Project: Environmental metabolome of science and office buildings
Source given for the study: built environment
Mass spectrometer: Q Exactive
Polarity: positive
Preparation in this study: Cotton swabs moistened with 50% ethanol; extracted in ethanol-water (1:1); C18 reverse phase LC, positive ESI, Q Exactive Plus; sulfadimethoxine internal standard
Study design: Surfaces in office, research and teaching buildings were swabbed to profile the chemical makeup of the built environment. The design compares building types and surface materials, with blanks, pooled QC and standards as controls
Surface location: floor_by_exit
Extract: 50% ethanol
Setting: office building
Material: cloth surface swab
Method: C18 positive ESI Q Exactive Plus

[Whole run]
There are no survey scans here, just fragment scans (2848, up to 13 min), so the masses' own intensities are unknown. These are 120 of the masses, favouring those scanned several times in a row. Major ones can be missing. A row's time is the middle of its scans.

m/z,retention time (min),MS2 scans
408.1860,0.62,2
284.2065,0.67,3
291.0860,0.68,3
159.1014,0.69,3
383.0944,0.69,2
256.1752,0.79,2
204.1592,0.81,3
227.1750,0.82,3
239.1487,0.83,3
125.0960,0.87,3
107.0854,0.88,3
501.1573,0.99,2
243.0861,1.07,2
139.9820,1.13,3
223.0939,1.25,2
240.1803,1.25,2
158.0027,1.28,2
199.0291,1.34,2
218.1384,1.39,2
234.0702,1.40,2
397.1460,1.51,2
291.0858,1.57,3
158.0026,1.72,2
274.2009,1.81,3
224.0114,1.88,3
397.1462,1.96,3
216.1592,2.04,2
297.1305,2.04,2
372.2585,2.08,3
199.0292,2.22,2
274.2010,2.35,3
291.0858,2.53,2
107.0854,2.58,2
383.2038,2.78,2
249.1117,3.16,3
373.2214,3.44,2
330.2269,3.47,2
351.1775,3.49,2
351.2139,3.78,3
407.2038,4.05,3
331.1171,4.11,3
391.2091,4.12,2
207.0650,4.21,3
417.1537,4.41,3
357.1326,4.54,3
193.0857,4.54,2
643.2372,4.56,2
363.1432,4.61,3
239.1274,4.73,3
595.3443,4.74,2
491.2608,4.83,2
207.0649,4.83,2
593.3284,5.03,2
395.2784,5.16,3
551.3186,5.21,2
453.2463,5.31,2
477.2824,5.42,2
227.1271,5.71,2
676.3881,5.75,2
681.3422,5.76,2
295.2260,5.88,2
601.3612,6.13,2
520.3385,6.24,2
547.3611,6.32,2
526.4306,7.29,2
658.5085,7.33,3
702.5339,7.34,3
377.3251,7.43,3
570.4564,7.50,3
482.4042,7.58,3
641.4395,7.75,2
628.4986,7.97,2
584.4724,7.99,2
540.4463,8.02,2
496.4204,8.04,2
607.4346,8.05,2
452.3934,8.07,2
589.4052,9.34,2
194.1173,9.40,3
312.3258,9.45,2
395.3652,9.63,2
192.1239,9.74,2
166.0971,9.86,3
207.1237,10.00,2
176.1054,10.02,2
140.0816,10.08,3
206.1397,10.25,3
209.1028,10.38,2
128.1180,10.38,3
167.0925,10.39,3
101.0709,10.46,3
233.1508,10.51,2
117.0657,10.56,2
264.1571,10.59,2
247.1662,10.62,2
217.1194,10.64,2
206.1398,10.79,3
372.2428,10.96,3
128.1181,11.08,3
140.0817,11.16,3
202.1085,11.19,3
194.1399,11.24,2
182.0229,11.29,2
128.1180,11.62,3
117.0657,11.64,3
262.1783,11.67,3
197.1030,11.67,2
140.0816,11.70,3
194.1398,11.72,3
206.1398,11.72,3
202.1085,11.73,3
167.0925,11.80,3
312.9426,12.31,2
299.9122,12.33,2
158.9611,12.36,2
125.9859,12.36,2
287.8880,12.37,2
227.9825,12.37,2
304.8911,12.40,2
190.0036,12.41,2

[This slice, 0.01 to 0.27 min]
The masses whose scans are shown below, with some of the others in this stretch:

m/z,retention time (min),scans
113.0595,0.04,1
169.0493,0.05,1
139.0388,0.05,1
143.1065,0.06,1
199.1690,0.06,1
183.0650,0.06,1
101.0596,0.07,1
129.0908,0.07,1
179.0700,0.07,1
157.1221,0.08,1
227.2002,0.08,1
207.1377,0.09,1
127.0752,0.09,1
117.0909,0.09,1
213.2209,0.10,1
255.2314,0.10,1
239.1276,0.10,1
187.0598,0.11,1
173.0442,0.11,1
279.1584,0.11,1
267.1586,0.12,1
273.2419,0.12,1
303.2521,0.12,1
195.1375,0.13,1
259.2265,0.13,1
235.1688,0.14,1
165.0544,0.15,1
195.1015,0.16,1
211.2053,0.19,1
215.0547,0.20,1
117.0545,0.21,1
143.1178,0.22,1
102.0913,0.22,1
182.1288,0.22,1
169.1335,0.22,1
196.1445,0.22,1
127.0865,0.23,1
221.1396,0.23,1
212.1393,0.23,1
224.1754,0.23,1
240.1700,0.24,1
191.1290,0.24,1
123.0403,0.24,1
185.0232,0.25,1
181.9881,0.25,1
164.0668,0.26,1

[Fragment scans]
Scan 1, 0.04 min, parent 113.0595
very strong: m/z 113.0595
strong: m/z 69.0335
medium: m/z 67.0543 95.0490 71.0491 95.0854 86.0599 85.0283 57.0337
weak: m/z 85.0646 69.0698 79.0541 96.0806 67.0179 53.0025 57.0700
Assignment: The ion is C6H9O2+. (p = 1.00).
Fragment ions: 113.0595 = precursor; 95.0490 = C6H7O+ (loss of H2O); 85.0646 = C5H9O+ (loss of CO); 85.0283 = C4H5O2+ (loss of C2H4); 71.0491 = C4H7O+ (loss of C2H2O); 69.0698 = C5H9+ (loss of CO2); 69.0335 = C4H5O+ (loss of C2H4O); 67.0543 = C5H7+ (loss of CH2O2); 57.0337 = C3H5O+ (loss of C3H4O)

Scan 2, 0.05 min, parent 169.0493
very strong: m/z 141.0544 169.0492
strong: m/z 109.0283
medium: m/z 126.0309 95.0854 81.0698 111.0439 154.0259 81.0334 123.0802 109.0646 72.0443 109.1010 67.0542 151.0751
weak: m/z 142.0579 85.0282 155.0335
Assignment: C8H9O4+; most likely C8H8O4 as [M+H]+. No structure assigned. (p = 0.79).
Fragment ions: 169.0492 = precursor; 155.0335 = C7H7O4+ (loss of CH2); 141.0544 = C7H9O3+ (loss of CO); 126.0309 = C6H6O3+•; 111.0439 = C6H7O2+ (loss of C2H2O2); 109.0283 = C6H5O2+ (loss of C2H4O2); 85.0282 = C4H5O2+ (loss of C4H4O2); 81.0698 = C6H9+ (loss of C2O4); 81.0334 = C5H5O+ (loss of C3H4O3); 67.0542 = C5H7+

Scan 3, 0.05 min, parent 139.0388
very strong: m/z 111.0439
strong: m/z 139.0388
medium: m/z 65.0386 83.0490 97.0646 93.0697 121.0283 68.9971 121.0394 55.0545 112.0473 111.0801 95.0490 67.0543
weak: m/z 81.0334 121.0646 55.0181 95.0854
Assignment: The ion is C7H7O3+. (p = 1.00).
Fragment ions: 139.0388 = precursor; 121.0283 = C7H5O2+ (loss of H2O); 111.0439 = C6H7O2+ (loss of CO); 95.0490 = C6H7O+ (loss of CO2); 83.0490 = C5H7O+ (loss of C2O2); 81.0334 = C5H5O+ (loss of C2H2O2); 68.9971 = C3HO2+ (loss of C4H6O); 67.0543 = C5H7+ (loss of C2O3); 65.0386 = C5H5+ (loss of C2H2O3); 55.0545 = C4H7+ (loss of C3O3); 55.0181 = C3H3O+ (loss of C4H4O2)

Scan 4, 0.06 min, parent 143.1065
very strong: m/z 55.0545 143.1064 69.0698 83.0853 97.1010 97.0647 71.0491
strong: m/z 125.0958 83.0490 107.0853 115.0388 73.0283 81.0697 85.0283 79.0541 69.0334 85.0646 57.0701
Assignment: The ion is C8H15O2+. (p = 1.00).
Fragment ions: 143.1064 = precursor; 125.0958 = C8H13O+ (loss of H2O); 107.0853 = C8H11+ (loss of 2 H2O); 97.1010 = C7H13+ (loss of CH2O2); 97.0647 = C6H9O+ (loss of C2H6O); 85.0646 = C5H9O+ (loss of C3H6O); 85.0283 = C4H5O2+ (loss of C4H10); 83.0853 = C6H11+ (loss of C2H4O2); 83.0490 = C5H7O+ (loss of C3H8O); 81.0697 = C6H9+ (loss of C2H6O2); 79.0541 = C6H7+; 73.0283 = C3H5O2+ (loss of C5H10); 71.0491 = C4H7O+ (loss of C4H8O); 69.0698 = C5H9+ (loss of C3H6O2); 69.0334 = C4H5O+ (loss of C4H10O); 57.0701 = C4H9+ (loss of C4H6O2); 55.0545 = C4H7+ (loss of C4H8O2)

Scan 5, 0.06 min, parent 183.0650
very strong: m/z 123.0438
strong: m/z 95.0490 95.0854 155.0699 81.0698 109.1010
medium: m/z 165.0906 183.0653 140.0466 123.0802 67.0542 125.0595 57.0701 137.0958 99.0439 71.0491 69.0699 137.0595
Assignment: The ion is C9H11O4+. (p = 1.00).
Fragment ions: 183.0653 = precursor; 155.0699 = C8H11O3+ (loss of CO); 140.0466 = C7H8O3+•; 137.0595 = C8H9O2+ (loss of CH2O2); 125.0595 = C7H9O2+ (loss of C2H2O2); 123.0438 = C7H7O2+ (loss of C2H4O2); 99.0439 = C5H7O2+ (loss of C4H4O2); 95.0854 = C7H11+ (loss of C2O4); 95.0490 = C6H7O+ (loss of C3H4O3); 81.0698 = C6H9+; 71.0491 = C4H7O+; 69.0699 = C5H9+; 67.0542 = C5H7+

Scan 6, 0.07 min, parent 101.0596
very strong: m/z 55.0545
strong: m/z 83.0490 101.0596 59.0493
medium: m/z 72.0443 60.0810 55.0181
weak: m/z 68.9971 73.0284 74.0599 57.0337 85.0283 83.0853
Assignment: C5H9O2+; most likely C5H8O2 as [M+H]+. No structure assigned. (p = 0.96). Likely class: Lactones.
Structure candidates for C5H8O2 [M+H]+, most likely first: 5-valerolactone, O=C1CCCCO1: 0.47; pent-2-enoic acid, CCC=CC(=O)O: 0.09; 4-ethyloxetan-2-one, CCC1CC(=O)O1: 0.05; something else: 0.39
Fragment ions: 101.0596 = precursor; 83.0490 = C5H7O+ (loss of H2O); 59.0493 = C3H7O+ (loss of C2H2O); 55.0545 = C4H7+ (loss of CH2O2); 55.0181 = C3H3O+ (loss of C2H6O)

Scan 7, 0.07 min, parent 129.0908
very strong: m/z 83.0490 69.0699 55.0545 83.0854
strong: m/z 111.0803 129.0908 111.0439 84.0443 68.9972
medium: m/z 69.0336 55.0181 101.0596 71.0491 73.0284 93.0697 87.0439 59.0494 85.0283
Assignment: C7H13O2+; most likely C7H12O2 as [M+H]+. No structure assigned. (p = 0.88).
Fragment ions: 129.0908 = precursor; 111.0803 = C7H11O+ (loss of H2O); 101.0596 = C5H9O2+ (loss of C2H4); 93.0697 = C7H9+ (loss of 2 H2O); 87.0439 = C4H7O2+ (loss of C3H6); 85.0283 = C4H5O2+ (loss of C3H8); 83.0854 = C6H11+ (loss of CH2O2); 83.0490 = C5H7O+ (loss of C2H6O); 73.0284 = C3H5O2+ (loss of C4H8); 71.0491 = C4H7O+ (loss of C3H6O); 69.0699 = C5H9+ (loss of C2H4O2); 69.0336 = C4H5O+ (loss of C3H8O); 59.0494 = C3H7O+ (loss of C4H6O); 55.0545 = C4H7+ (loss of C3H6O2); 55.0181 = C3H3O+ (loss of C4H10O)

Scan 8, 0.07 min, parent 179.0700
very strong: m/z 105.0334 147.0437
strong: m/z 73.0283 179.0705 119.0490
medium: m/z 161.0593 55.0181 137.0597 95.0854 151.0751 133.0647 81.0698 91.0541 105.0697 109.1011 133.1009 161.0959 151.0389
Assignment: The ion is C10H11O3+. (p = 1.00).
Fragment ions: 179.0705 = precursor; 161.0593 = C10H9O2+ (loss of H2O); 151.0751 = C9H11O2+ (loss of CO); 151.0389 = C8H7O3+ (loss of C2H4); 147.0437 = C9H7O2+ (loss of CH4O); 137.0597 = C8H9O2+ (loss of C2H2O); 133.0647 = C9H9O+ (loss of CH2O2); 119.0490 = C8H7O+ (loss of C2H4O2); 105.0697 = C8H9+ (loss of C2H2O3); 105.0334 = C7H5O+ (loss of C3H6O2); 95.0854 = C7H11+ (loss of C3O3); 91.0541 = C7H7+ (loss of C3H4O3); 81.0698 = C6H9+ (loss of C4H2O3); 73.0283 = C3H5O2+; 55.0181 = C3H3O+

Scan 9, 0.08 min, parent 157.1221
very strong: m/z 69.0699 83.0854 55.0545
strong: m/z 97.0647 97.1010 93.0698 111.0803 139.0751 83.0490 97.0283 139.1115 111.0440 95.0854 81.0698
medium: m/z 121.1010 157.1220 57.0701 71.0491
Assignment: C9H17O2+; most likely C9H16O2 as [M+H]+. No structure assigned. (p = 0.95). Likely class: Lactones.
Structure candidates for C9H16O2 [M+H]+, most likely first: Hept-trans-2-en-1-yl acetate, CCCCC=CCOC(C)=O: 0.07; hex-2-en-1-yl propanoate, CCCC=CCOC(=O)CC: 0.06; Delta-nonalactone, CCCCC1CCCC(=O)O1: 0.04; Allyl hexanoate, C=CCOC(=O)CCCCC: 0.03; something else: 0.80
Fragment ions: 157.1220 = precursor; 139.1115 = C9H15O+ (loss of H2O); 121.1010 = C9H13+ (loss of 2 H2O); 111.0803 = C7H11O+ (loss of C2H6O); 97.1010 = C7H13+ (loss of C2H4O2); 97.0647 = C6H9O+ (loss of C3H8O); 95.0854 = C7H11+ (loss of C2H6O2); 93.0698 = C7H9+; 83.0854 = C6H11+ (loss of C3H6O2); 83.0490 = C5H7O+ (loss of C4H10O); 81.0698 = C6H9+ (loss of C3H8O2); 71.0491 = C4H7O+ (loss of C5H10O); 69.0699 = C5H9+ (loss of C4H8O2); 57.0701 = C4H9+; 55.0545 = C4H7+

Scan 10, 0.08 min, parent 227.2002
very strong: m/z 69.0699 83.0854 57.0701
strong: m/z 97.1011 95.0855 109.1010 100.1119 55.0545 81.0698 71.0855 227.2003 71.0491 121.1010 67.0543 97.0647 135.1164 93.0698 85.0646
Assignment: The ion is C14H27O2+. (p = 1.00). Likely class: Fatty Acyls.
Fragment ions: 227.2003 = precursor; 121.1010 = C9H13+; 109.1010 = C8H13+; 97.1011 = C7H13+; 97.0647 = C6H9O+; 95.0855 = C7H11+; 93.0698 = C7H9+; 85.0646 = C5H9O+; 83.0854 = C6H11+; 81.0698 = C6H9+; 71.0855 = C5H11+; 71.0491 = C4H7O+; 69.0699 = C5H9+; 67.0543 = C5H7+; 57.0701 = C4H9+; 55.0545 = C4H7+

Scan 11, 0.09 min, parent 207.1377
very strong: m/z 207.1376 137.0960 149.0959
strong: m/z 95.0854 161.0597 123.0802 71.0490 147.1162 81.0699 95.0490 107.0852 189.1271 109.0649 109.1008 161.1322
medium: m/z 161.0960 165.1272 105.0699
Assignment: The ion is C13H19O2+. (p = 0.99).
Fragment ions: 207.1376 = precursor; 189.1271 = C13H17O+ (loss of H2O); 165.1272 = C11H17O+ (loss of C2H2O); 161.1322 = C12H17+ (loss of CH2O2); 161.0960 = C11H13O+ (loss of C2H6O); 149.0959 = C10H13O+ (loss of C3H6O); 147.1162 = C11H15+ (loss of C2H4O2); 137.0960 = C9H13O+ (loss of C4H6O); 123.0802 = C8H11O+ (loss of C5H8O); 109.1008 = C8H13+ (loss of C5H6O2); 109.0649 = C7H9O+ (loss of C6H10O); 107.0852 = C8H11+; 105.0699 = C8H9+; 95.0854 = C7H11+; 95.0490 = C6H7O+; 81.0699 = C6H9+; 71.0490 = C4H7O+

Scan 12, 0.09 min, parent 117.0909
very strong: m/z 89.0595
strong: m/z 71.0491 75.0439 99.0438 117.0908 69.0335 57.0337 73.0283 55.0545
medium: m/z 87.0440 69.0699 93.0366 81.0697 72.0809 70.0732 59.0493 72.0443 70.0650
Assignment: Neutral losses: C2H4 to 89.0595, 2 H2O to 81.0697, C3H6 to 75.0439, C2H6O to 71.0491. Low-mass fragments fit 89.0595 C4H9O2+, 87.0440 C4H7O2+, 75.0439 C3H7O2+, 73.0283 C3H5O2+, 72.0809 C4H10N+, 72.0443 C3H6NO+, 71.0491 C4H7O+, 70.0650 C4H8N+, 69.0699 C5H9+, 59.0493 C3H7O+, 57.0337 C3H5O+, 55.0545 C4H7+. Commonly read as 89.0595 (polyethylene glycol unit), though other structures fit. Formula: undetermined. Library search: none.

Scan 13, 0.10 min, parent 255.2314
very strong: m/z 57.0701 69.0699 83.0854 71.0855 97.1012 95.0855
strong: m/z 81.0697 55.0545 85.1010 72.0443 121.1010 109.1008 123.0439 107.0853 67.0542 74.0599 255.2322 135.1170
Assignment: The ion is C16H31O2+. (p = 1.00). Likely class: Fatty Acyls.
Fragment ions: 255.2322 = precursor; 135.1170 = C10H15+; 121.1010 = C9H13+; 109.1008 = C8H13+; 107.0853 = C8H11+; 97.1012 = C7H13+; 95.0855 = C7H11+; 85.1010 = C6H13+; 83.0854 = C6H11+; 81.0697 = C6H9+; 71.0855 = C5H11+; 69.0699 = C5H9+; 67.0542 = C5H7+; 57.0701 = C4H9+; 55.0545 = C4H7+

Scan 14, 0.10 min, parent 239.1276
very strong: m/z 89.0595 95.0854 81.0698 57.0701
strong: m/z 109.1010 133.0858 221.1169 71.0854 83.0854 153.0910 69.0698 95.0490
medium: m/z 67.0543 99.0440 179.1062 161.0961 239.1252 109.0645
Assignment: C13H19O4+; most likely C13H18O4 as [M+H]+. No structure assigned. (p = 0.91).
Fragment ions: 239.1252 = precursor; 221.1169 = C13H17O3+ (loss of H2O); 179.1062 = C11H15O2+ (loss of C2H4O2); 161.0961 = C11H13O+ (loss of C2H6O3); 153.0910 = C9H13O2+ (loss of C4H6O2); 133.0858 = C6H13O3+; 109.1010 = C8H13+; 109.0645 = C7H9O+; 99.0440 = C5H7O2+; 95.0854 = C7H11+; 95.0490 = C6H7O+; 89.0595 = C4H9O2+; 83.0854 = C6H11+; 81.0698 = C6H9+; 71.0854 = C5H11+; 69.0698 = C5H9+; 67.0543 = C5H7+; 57.0701 = C4H9+

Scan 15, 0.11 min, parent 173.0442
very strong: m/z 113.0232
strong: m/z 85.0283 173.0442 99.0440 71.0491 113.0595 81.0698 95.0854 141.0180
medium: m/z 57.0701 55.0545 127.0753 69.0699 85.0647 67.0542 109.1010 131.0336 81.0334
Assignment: Ion formula probably C7H9O5+. (p = 0.87).
Fragment ions: 173.0442 = precursor; 141.0180 = C6H5O4+ (loss of CH4O); 131.0336 = C5H7O4+ (loss of C2H2O); 113.0232 = C5H5O3+ (loss of C2H4O2); 99.0440 = C5H7O2+ (loss of C2H2O3); 85.0647 = C5H9O+ (loss of C2O4); 85.0283 = C4H5O2+ (loss of C3H4O3); 81.0334 = C5H5O+ (loss of C2H4O4); 71.0491 = C4H7O+; 67.0542 = C5H7+; 57.0701 = C4H9+; 55.0545 = C4H7+

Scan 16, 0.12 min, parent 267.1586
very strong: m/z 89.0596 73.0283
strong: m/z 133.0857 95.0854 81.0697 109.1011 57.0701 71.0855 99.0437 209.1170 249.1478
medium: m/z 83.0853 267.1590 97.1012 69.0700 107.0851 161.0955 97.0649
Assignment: The ion is C15H23O4+. (p = 0.99).
Fragment ions: 267.1590 = precursor; 249.1478 = C15H21O3+ (loss of H2O); 209.1170 = C12H17O3+ (loss of C3H6O); 161.0955 = C11H13O+; 109.1011 = C8H13+; 107.0851 = C8H11+; 99.0437 = C5H7O2+; 97.1012 = C7H13+; 97.0649 = C6H9O+; 95.0854 = C7H11+; 83.0853 = C6H11+; 81.0697 = C6H9+; 73.0283 = C3H5O2+; 71.0855 = C5H11+; 69.0700 = C5H9+; 57.0701 = C4H9+

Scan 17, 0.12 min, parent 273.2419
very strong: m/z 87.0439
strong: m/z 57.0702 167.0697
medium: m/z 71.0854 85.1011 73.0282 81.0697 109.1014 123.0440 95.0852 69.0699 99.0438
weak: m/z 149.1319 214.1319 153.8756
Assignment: C16H33O3+; most likely C16H32O3 as [M+H]+. No structure assigned. (p = 0.95).
Structure candidates for C16H32O3 [M+H]+, most likely first: dodecyl 4-hydroxybutanoate, CCCCCCCCCCCCOC(=O)CCCO: 0.08; 4-dodecoxybutanoic acid, CCCCCCCCCCCCOCCCC(=O)O: 0.04; something else: 0.88
Fragment ions: 149.1319 = C11H17+; 109.1014 = C8H13+; 99.0438 = C5H7O2+; 95.0852 = C7H11+; 87.0439 = C4H7O2+; 85.1011 = C6H13+; 81.0697 = C6H9+; 73.0282 = C3H5O2+; 71.0854 = C5H11+; 69.0699 = C5H9+; 57.0702 = C4H9+

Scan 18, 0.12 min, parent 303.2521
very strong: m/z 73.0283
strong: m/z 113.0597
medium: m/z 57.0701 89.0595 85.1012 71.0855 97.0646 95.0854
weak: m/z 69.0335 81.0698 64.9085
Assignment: C17H35O4+; most likely C17H34O4 as [M+H]+. No structure assigned. (p = 0.91).
Fragment ions: 113.0597 = C6H9O2+; 97.0646 = C6H9O+; 95.0854 = C7H11+; 85.1012 = C6H13+; 73.0283 = C3H5O2+; 71.0855 = C5H11+; 69.0335 = C4H5O+; 57.0701 = C4H9+

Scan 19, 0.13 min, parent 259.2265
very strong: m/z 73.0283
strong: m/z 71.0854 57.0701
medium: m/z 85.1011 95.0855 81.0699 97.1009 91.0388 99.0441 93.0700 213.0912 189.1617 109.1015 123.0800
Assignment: C15H31O3+; most likely C15H30O3 as [M+H]+. No structure assigned. (p = 0.92).
Structure candidates for C15H30O3 [M+H]+, most likely first: dodecyl 3-hydroxypropanoate, CCCCCCCCCCCCOC(=O)CCO: 0.41; dodecyl 2-hydroxypropanoate, CCCCCCCCCCCCOC(=O)C(C)O: 0.05; 3-dodecoxypropanoic acid, CCCCCCCCCCCCOCCC(=O)O: 0.04; something else: 0.50
Fragment ions: 123.0800 = C8H11O+; 109.1015 = C8H13+; 99.0441 = C5H7O2+; 97.1009 = C7H13+; 95.0855 = C7H11+; 93.0700 = C7H9+; 91.0388 = C3H7O3+; 85.1011 = C6H13+; 81.0699 = C6H9+; 73.0283 = C3H5O2+; 71.0854 = C5H11+; 57.0701 = C4H9+

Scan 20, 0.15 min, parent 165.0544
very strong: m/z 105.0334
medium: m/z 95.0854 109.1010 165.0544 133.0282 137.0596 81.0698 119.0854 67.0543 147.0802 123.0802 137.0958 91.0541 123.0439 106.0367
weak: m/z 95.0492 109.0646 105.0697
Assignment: The ion is C9H9O3+. (p = 1.00).
Fragment ions: 165.0544 = precursor; 137.0596 = C8H9O2+ (loss of CO); 133.0282 = C8H5O2+ (loss of CH4O); 123.0439 = C7H7O2+ (loss of C2H2O); 109.0646 = C7H9O+ (loss of C2O2); 105.0334 = C7H5O+ (loss of C2H4O2); 95.0492 = C6H7O+ (loss of C3H2O2); 91.0541 = C7H7+ (loss of C2H2O3); 81.0698 = C6H9+ (loss of C3O3); 67.0543 = C5H7+ (loss of C4H2O3)

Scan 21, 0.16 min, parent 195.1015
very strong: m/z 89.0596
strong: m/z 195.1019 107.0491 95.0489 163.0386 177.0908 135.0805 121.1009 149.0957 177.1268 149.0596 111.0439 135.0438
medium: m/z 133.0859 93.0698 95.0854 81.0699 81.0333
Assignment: The ion is C11H15O3+. (p = 0.99).
Fragment ions: 195.1019 = precursor; 177.0908 = C11H13O2+ (loss of H2O); 149.0957 = C10H13O+ (loss of CH2O2); 149.0596 = C9H9O2+ (loss of C2H6O); 135.0805 = C9H11O+ (loss of C2H4O2); 135.0438 = C8H7O2+ (loss of C3H8O); 121.1009 = C9H13+ (loss of C2H2O3); 111.0439 = C6H7O2+ (loss of C5H8O); 107.0491 = C7H7O+ (loss of C4H8O2); 95.0854 = C7H11+; 95.0489 = C6H7O+; 93.0698 = C7H9+; 81.0699 = C6H9+; 81.0333 = C5H5O+

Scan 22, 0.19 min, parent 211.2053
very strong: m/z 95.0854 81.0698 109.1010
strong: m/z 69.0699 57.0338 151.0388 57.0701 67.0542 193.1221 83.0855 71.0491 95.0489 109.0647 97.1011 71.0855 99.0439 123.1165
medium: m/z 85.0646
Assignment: C14H27O+; most likely C14H26O as [M+H]+. No structure assigned. (p = 0.92).
Fragment ions: 123.1165 = C9H15+ (loss of C5H12O); 109.1010 = C8H13+; 97.1011 = C7H13+; 95.0854 = C7H11+; 85.0646 = C5H9O+; 83.0855 = C6H11+; 81.0698 = C6H9+; 71.0855 = C5H11+; 71.0491 = C4H7O+; 69.0699 = C5H9+; 67.0542 = C5H7+; 57.0701 = C4H9+; 57.0338 = C3H5O+

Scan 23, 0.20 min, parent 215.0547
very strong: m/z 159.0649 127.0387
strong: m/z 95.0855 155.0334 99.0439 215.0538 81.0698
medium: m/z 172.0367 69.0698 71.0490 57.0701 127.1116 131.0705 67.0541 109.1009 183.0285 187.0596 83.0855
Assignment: The ion is C9H11O6+. (p = 0.94).
Fragment ions: 215.0538 = precursor; 187.0596 = C8H11O5+ (loss of CO); 183.0285 = C8H7O5+ (loss of CH4O); 172.0367 = C7H8O5+•; 159.0649 = C7H11O4+ (loss of C2O2); 155.0334 = C7H7O4+ (loss of C2H4O2); 131.0705 = C6H11O3+ (loss of C3O3); 127.0387 = C6H7O3+ (loss of C3H4O3); 99.0439 = C5H7O2+; 83.0855 = C6H11+; 81.0698 = C6H9+; 71.0490 = C4H7O+; 69.0698 = C5H9+; 67.0541 = C5H7+

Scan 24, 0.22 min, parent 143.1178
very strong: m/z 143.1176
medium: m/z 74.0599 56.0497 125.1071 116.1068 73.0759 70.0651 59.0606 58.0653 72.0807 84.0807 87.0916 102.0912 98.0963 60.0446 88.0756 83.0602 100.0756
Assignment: The ion is C7H15N2O+. (p = 0.97).
Fragment ions: 143.1176 = precursor; 125.1071 = C7H13N2+ (loss of H2O); 116.1068 = C6H14NO+ (loss of HCN); 102.0912 = C5H12NO+ (loss of C2H3N); 100.0756 = C5H10NO+ (loss of C2H5N); 98.0963 = C6H12N+ (loss of CH3NO); 88.0756 = C4H10NO+ (loss of C3H5N); 87.0916 = C4H11N2+ (loss of C3H4O); 84.0807 = C5H10N+ (loss of C2H5NO); 83.0602 = C4H7N2+ (loss of C3H8O); 74.0599 = C3H8NO+ (loss of C4H7N); 73.0759 = C3H9N2+ (loss of C4H6O); 72.0807 = C4H10N+ (loss of C3H5NO); 70.0651 = C4H8N+ (loss of C3H7NO); 60.0446 = C2H6NO+ (loss of C5H9N); 59.0606 = C2H7N2+ (loss of C5H8O); 58.0653 = C3H8N+ (loss of C4H7NO); 56.0497 = C3H6N+ (loss of C4H9NO)

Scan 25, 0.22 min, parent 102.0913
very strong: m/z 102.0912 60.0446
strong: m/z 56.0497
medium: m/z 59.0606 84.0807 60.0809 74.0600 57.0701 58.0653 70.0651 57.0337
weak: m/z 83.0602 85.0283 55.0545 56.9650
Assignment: The ion is C5H12NO+. (p = 1.00).
Fragment ions: 102.0912 = precursor; 84.0807 = C5H10N+ (loss of H2O); 74.0600 = C3H8NO+ (loss of C2H4); 70.0651 = C4H8N+ (loss of CH4O); 60.0809 = C3H10N+ (loss of C2H2O); 60.0446 = C2H6NO+ (loss of C3H6); 58.0653 = C3H8N+ (loss of C2H4O); 57.0701 = C4H9+ (loss of CH3NO); 57.0337 = C3H5O+ (loss of C2H7N); 56.0497 = C3H6N+ (loss of C2H6O); 55.0545 = C4H7+ (loss of CH5NO)

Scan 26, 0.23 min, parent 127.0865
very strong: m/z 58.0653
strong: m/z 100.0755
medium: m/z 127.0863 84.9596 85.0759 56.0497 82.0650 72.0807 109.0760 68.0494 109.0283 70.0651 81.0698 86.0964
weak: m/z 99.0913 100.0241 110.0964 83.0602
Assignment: C6H11N2O+; most likely C6H10N2O as [M+H]+. No structure assigned. (p = 0.83).
Fragment ions: 127.0863 = precursor; 109.0760 = C6H9N2+ (loss of H2O); 100.0755 = C5H10NO+ (loss of HCN); 99.0913 = C5H11N2+ (loss of CO); 85.0759 = C4H9N2+ (loss of C2H2O); 82.0650 = C5H8N+ (loss of CH3NO); 72.0807 = C4H10N+ (loss of C2HNO); 70.0651 = C4H8N+ (loss of C2H3NO); 68.0494 = C4H6N+ (loss of C2H5NO); 58.0653 = C3H8N+ (loss of C3H3NO); 56.0497 = C3H6N+ (loss of C3H5NO)

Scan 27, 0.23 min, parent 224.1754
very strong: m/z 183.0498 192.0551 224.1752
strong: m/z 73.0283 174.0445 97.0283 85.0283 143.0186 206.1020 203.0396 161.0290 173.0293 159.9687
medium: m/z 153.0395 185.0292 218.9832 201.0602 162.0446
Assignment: Formula: undetermined. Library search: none.

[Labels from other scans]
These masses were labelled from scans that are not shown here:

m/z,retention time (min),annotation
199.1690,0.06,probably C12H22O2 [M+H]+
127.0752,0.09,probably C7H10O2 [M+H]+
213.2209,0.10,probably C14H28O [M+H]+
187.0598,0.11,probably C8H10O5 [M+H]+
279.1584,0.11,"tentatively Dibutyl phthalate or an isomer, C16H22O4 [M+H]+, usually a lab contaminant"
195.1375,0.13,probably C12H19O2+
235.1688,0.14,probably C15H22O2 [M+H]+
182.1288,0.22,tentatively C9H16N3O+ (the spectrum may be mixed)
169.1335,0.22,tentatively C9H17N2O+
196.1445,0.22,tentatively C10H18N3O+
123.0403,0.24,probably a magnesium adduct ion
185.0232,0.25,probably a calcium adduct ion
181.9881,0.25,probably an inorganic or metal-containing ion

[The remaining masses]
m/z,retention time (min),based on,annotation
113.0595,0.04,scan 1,C6H9O2+
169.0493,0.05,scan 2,probably C8H8O4 [M+H]+
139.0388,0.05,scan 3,C7H7O3+
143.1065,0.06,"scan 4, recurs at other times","C8H15O2+ (perhaps background, or a peak's tail)"
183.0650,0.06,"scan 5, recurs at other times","C9H11O4+ (perhaps background, or a peak's tail)"
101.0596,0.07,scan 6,probably C5H8O2 [M+H]+
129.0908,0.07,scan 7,probably C7H12O2 [M+H]+
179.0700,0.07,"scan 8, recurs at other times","C10H11O3+ (perhaps background, or a peak's tail)"
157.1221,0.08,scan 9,probably C9H16O2 [M+H]+
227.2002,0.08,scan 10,C14H27O2+
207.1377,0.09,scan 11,C13H19O2+
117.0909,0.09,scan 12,no label
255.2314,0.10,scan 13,C16H31O2+
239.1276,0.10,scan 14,probably C13H18O4 [M+H]+
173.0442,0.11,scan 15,tentatively C7H9O5+
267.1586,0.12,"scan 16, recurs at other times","C15H23O4+ (perhaps background, or a peak's tail)"
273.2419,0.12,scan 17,probably C16H32O3 [M+H]+
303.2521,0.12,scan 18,probably C17H34O4 [M+H]+
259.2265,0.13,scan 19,probably C15H30O3 [M+H]+
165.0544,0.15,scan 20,C9H9O3+
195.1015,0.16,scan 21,C11H15O3+
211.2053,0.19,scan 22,probably C14H26O [M+H]+
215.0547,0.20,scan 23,C9H11O6+
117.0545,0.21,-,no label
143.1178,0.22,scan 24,C7H15N2O+
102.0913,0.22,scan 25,C5H12NO+
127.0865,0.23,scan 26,probably C6H10N2O [M+H]+
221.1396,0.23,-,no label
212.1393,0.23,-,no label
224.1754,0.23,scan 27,no label
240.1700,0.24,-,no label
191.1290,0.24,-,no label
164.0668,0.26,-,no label